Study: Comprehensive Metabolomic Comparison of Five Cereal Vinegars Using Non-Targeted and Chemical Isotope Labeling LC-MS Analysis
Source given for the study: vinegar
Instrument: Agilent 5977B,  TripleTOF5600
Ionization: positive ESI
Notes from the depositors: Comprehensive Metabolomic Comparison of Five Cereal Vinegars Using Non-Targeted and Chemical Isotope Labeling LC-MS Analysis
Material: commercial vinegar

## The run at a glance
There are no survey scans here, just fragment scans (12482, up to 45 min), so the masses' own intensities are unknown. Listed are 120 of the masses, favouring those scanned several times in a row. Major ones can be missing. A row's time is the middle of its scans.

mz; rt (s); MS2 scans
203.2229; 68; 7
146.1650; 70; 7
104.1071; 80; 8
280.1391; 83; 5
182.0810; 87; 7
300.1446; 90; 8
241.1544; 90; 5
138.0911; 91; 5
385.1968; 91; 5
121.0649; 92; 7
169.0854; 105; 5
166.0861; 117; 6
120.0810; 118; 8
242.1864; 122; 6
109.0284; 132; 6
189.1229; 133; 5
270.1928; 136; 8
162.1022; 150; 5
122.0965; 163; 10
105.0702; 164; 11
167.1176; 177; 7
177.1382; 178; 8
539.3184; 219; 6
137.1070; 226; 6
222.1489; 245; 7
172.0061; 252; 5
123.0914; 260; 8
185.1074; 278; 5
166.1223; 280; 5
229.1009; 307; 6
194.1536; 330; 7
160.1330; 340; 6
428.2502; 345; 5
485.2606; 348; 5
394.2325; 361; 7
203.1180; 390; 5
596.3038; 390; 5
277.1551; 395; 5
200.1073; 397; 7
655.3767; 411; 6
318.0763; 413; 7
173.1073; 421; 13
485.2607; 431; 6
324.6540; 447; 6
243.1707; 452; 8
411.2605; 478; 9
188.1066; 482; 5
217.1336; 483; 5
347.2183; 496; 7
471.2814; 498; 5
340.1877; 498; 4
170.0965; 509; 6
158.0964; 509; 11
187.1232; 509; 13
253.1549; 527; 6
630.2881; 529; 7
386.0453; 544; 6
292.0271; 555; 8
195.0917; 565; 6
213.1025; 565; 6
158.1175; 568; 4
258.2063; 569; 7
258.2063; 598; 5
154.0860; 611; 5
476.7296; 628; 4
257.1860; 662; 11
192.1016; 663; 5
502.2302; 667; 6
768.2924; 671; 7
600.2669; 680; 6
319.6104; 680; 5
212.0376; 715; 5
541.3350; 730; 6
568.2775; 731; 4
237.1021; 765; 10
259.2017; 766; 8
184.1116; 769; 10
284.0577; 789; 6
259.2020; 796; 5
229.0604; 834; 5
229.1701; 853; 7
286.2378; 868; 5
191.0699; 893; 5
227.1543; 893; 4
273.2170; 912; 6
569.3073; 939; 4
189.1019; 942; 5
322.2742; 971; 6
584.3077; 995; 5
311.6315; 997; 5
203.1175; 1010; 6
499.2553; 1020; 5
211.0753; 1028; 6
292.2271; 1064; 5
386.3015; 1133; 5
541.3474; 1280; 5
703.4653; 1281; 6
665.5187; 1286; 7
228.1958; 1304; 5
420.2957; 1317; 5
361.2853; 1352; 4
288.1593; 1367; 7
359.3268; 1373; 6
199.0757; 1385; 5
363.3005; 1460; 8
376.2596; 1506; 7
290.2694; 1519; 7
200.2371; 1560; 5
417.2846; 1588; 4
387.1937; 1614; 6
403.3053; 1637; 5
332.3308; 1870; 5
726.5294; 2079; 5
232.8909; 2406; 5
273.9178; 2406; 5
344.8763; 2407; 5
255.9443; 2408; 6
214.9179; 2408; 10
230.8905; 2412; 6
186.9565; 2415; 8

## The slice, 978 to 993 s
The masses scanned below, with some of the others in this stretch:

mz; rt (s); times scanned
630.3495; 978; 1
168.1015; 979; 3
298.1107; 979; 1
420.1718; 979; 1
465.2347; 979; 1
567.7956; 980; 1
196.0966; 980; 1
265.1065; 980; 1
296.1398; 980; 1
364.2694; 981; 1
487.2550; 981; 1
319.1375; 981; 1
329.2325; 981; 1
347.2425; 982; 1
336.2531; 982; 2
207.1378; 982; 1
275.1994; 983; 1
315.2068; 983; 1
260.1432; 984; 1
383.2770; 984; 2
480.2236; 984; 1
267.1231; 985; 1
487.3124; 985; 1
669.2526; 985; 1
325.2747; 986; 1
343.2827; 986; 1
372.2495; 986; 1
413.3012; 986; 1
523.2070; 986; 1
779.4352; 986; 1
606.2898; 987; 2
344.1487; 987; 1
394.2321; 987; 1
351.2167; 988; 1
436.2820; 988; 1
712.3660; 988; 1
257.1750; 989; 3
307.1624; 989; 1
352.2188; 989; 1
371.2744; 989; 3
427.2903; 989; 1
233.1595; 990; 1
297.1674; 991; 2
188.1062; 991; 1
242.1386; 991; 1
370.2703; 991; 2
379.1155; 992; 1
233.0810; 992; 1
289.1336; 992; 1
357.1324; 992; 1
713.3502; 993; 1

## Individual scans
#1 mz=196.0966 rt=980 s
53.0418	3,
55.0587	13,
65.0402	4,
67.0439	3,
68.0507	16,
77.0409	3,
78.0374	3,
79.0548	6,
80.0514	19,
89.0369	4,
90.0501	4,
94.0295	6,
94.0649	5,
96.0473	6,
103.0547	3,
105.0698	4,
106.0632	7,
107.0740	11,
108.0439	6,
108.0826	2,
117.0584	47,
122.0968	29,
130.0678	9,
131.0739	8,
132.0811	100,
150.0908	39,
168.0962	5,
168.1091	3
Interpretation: Ion C10H14NO3+, likely [M+H]+ of C10H13NO3; structure open. (p = 0.98).
Annotated peaks:
68.0507 C4H6N+
79.0548 C6H7+
94.0295 C5H4NO+
94.0649 C6H8N+
105.0698 C8H9+
107.0740 C7H9N+•
108.0439 C6H6NO+
117.0584 C8H7N+•
122.0968 C8H12N+
132.0811 C9H10N+
150.0908 C9H12NO+

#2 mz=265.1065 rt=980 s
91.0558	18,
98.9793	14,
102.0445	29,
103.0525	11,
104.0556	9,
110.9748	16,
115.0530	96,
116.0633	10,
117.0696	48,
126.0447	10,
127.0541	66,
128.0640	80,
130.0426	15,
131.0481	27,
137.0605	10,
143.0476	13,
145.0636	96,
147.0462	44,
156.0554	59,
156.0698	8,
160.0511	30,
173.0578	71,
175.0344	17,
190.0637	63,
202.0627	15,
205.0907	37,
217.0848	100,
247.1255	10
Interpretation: Small ions: 127.0541 C10H7+, 117.0696 C9H9+. Formula: undetermined. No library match.

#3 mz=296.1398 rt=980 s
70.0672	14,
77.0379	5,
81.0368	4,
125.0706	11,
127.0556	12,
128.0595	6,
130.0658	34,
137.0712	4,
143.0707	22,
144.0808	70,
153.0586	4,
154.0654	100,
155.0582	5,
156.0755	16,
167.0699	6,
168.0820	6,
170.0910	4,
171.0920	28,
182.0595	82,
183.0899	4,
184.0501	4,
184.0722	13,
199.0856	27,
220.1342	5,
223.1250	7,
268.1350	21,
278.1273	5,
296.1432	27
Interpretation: Ion C17H18N3O2+, likely [M+H]+ of C17H17N3O2; structure open. (p = 0.94).
Chance of each structure for C17H17N3O2 [M+H]+:
0.48 O=C1C2Cc3c([nH]c4ccccc34)CN2C(=O)C2CCCN12
0.05 Cc1[nH]c2ccccc2c1C=C1NC(=O)C2CCCN2C1=O
0.04 O=C1C2Cc3c([nH]c4ccccc34)CN2C(=O)CN1C1CC1
0.43 none of these
Annotated peaks:
77.0379 C6H5+
125.0706 C6H9N2O+
127.0556 C10H7+
130.0658 C9H8N+
144.0808 C10H10N+
154.0654 C11H8N+
168.0820 C12H10N+
171.0920 C11H11N2+
182.0595 C12H8NO+
184.0501 C10H6N3O+
223.1250 C15H15N2+
296.1432 C17H18N3O2+ precursor

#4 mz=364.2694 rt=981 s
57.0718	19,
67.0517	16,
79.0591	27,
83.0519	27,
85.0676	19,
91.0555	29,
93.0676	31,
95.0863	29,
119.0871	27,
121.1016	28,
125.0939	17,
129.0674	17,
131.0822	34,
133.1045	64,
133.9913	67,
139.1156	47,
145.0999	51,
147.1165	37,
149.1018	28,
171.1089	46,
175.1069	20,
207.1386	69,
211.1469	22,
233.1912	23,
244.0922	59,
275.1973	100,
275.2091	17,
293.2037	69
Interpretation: Small ions: 121.1016 C9H13+, 95.0863 C7H11+, 91.0555 C7H7+. Possible markers: 91.0555 (benzyl or tropylium). Formula: undetermined. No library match.

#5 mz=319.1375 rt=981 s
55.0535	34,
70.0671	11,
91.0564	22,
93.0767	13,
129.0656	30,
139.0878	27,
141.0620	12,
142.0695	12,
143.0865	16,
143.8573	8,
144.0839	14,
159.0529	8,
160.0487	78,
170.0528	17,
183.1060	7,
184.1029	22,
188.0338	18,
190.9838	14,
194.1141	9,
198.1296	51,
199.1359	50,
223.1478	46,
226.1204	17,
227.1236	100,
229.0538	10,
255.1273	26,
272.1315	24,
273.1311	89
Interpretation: Small ions: 143.0865 C11H11+, 139.0878 C7H11N2O+, 129.0656 C5H9N2O2+, 55.0535 C4H7+. Formula: undetermined. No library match.

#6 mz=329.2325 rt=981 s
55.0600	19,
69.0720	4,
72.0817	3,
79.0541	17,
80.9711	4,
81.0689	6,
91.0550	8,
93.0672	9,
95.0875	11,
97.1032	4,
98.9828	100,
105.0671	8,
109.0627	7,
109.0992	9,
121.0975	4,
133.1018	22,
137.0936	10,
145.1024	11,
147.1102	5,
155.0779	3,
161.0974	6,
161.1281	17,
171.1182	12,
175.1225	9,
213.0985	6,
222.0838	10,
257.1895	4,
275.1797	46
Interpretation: Small ions: 171.1182 C13H15+, 145.1024 C11H13+, 133.1018 C10H13+, 91.0550 C7H7+, 79.0541 C6H7+. Formula: undetermined. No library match.

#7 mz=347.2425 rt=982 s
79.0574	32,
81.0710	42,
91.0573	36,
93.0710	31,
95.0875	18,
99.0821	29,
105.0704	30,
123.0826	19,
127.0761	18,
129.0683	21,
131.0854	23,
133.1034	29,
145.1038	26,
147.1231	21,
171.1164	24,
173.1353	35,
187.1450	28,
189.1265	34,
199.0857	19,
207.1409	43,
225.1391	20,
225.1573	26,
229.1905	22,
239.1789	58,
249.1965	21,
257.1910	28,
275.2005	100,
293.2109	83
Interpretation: Ion formula probably C18H35O6+. Some main peaks are unassigned, so the spectrum may be mixed.

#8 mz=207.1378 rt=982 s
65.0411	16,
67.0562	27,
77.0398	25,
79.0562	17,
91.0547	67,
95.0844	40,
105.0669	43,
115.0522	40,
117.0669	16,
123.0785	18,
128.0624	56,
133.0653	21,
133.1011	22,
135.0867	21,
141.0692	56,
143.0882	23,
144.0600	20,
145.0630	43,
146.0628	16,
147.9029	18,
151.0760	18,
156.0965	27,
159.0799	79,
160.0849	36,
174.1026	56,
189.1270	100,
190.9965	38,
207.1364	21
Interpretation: Composition C13H19O2+; not identified further.

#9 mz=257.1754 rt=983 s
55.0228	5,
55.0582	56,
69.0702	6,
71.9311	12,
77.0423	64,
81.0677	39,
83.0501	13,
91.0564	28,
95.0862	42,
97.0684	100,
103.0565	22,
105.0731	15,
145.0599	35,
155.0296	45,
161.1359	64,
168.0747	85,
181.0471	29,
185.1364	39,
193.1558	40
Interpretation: Ion formula probably C14H25O4+. A better scan would help confirm this. Some main peaks are unassigned, so the spectrum may be mixed.

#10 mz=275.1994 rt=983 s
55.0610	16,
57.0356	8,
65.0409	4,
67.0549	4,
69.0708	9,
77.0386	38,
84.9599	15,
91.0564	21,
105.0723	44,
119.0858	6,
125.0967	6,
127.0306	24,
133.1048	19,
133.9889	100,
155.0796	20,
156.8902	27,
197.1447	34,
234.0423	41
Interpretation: Small ions: 119.0858 C9H11+, 77.0386 C6H5+, 69.0708 C5H9+. Formula: undetermined. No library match.

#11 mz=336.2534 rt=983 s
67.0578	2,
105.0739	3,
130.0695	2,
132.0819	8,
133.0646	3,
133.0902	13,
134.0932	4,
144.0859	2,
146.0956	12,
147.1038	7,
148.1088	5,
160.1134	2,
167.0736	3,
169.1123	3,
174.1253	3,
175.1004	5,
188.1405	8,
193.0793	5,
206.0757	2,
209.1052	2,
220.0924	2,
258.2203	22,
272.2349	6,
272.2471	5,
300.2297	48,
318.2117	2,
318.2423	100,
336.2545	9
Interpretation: Ion C20H34NO3+, likely [M+H]+ of C20H33NO3; structure open. (p = 0.96).
Annotated peaks:
132.0819 C9H10N+
318.2423 C20H32NO2+
336.2545 C20H34NO3+ precursor

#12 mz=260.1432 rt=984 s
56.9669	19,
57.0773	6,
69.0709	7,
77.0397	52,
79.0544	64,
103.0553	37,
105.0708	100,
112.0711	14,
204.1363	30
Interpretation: Composition C19H18N+; not identified further. (p = 0.96).
Annotated peaks:
69.0709 C5H9+
77.0397 C6H5+
79.0544 C6H7+
103.0553 C8H7+
105.0708 C8H9+

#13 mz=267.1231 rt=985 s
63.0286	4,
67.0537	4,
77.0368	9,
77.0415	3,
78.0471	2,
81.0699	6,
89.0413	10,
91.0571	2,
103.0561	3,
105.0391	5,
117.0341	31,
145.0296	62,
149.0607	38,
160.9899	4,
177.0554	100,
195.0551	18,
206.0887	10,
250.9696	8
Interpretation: Ion C14H19O5+, likely [M+H]+ of C14H18O5; structure open. (p = 0.95).
Chance of each structure for C14H18O5 [M+H]+:
0.12 COc1cc(C=CC(=O)OC(C)C(C)O)ccc1O
0.88 none of these
Annotated peaks:
67.0537 C5H7+
81.0699 C6H9+
117.0341 C8H5O+
145.0296 C9H5O2+
149.0607 C9H9O2+
177.0554 C10H9O3+

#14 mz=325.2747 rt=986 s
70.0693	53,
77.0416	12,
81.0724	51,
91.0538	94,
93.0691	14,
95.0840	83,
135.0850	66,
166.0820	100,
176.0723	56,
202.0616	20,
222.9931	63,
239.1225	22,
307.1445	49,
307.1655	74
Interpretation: Ion formula probably C20H37O3+. The call may need more than this one scan.

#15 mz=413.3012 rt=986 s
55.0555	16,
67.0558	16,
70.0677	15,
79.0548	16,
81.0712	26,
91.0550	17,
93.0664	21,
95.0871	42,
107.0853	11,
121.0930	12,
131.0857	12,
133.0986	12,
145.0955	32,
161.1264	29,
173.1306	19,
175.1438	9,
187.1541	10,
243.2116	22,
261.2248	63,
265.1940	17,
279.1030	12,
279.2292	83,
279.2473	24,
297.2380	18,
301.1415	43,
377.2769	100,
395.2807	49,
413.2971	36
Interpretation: Small ions: 131.0857 C10H11+, 107.0853 C8H11+, 91.0550 C7H7+, 81.0712 C6H9+, 79.0548 C6H7+, 55.0555 C4H7+. Possible markers: 91.0550 (benzyl or tropylium). Formula: undetermined. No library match.

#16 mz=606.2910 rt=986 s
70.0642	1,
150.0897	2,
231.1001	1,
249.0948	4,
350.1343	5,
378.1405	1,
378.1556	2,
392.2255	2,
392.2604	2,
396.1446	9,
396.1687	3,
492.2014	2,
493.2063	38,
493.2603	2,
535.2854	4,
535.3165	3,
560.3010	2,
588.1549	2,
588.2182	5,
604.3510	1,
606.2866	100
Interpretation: Ion C30H41N5NaO7+, likely [M+Na]+ of C30H41N5O7; structure open. A better scan would help confirm this. (p = 0.82).
Annotated peaks:
392.2604 C26H34NO2+
606.2866 C30H41N5NaO7+ precursor

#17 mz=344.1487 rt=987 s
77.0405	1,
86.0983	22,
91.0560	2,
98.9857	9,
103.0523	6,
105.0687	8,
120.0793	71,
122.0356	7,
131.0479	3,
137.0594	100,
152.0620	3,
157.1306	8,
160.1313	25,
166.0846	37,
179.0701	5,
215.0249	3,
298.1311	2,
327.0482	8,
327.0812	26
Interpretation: Composition C19H22NO5+; not identified further. (p = 0.96).
Annotated peaks:
137.0594 C8H9O2+
179.0701 C10H11O3+

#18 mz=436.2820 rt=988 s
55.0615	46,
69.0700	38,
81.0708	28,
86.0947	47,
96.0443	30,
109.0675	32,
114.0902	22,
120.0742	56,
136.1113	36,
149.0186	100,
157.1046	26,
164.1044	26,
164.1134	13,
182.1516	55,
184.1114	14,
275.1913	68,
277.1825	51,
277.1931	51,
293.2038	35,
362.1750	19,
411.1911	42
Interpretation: Small ions: 81.0708 C6H9+, 69.0700 C5H9+. Formula: undetermined. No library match.

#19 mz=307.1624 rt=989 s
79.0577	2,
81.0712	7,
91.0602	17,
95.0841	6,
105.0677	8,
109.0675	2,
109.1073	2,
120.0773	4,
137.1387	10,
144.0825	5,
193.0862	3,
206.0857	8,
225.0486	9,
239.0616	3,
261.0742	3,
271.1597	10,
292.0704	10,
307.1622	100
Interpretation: Composition C14H24N2NaO4+; not identified further. This ion alone may not settle the call.

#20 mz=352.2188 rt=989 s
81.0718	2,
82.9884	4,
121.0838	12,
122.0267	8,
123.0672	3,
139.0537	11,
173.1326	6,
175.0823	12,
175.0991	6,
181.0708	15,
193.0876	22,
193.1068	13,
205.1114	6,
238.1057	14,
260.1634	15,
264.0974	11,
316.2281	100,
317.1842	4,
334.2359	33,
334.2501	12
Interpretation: Ion formula probably C20H31O5+. The selected precursor is its M+1 isotope peak.

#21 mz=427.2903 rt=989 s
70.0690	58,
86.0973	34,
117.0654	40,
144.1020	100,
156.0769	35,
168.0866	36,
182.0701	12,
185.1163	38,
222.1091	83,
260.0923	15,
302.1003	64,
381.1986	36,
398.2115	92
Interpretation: Small ions: 117.0654 C4H9N2O2+, 86.0973 C5H12N+. Possible markers: 86.0973 (leucine or isoleucine immonium). Formula: undetermined. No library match.

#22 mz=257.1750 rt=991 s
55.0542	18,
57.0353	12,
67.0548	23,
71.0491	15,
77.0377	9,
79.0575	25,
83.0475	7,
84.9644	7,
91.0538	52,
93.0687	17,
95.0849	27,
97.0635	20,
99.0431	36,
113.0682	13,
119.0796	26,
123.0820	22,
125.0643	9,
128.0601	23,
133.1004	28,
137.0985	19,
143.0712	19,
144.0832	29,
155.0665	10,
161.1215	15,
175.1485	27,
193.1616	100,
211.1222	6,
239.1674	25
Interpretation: Ion C14H25O4+, likely [M+H]+ of C14H24O4; structure open.

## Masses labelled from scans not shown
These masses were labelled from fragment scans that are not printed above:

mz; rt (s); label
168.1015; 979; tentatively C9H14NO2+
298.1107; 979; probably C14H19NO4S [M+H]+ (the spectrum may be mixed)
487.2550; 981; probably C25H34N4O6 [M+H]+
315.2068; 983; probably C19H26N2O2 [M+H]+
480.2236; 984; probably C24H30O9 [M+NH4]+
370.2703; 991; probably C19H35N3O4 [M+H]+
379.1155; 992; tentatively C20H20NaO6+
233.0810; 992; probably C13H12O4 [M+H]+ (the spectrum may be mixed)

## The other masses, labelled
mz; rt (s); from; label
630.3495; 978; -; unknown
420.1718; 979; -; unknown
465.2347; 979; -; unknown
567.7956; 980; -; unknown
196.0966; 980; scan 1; probably C10H13NO3 [M+H]+
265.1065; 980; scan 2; unknown
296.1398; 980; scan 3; probably C17H17N3O2 [M+H]+
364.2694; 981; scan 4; unknown
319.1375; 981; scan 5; unknown
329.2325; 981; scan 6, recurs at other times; unknown (perhaps background, or a peak's tail)
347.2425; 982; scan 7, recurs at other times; tentatively C18H35O6+ (the spectrum may be mixed) (perhaps background, or a peak's tail)
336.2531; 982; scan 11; probably C20H33NO3 [M+H]+
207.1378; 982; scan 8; probably C13H19O2+
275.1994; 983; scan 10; unknown
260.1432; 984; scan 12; C19H18N+
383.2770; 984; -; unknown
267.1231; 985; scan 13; probably C14H18O5 [M+H]+
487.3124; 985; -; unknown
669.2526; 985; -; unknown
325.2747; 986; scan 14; tentatively C20H37O3+
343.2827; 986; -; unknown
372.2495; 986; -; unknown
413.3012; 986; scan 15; unknown
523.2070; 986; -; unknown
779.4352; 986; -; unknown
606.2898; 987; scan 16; probably C30H41N5O7 [M+Na]+
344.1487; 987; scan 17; C19H22NO5+
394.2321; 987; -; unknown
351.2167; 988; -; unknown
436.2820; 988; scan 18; unknown
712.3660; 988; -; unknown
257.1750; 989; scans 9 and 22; probably C14H24O4 [M+H]+
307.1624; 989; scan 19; probably C14H24N2NaO4+
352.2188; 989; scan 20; perhaps an isotope peak of C20H31O5+
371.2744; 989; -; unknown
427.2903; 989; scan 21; unknown
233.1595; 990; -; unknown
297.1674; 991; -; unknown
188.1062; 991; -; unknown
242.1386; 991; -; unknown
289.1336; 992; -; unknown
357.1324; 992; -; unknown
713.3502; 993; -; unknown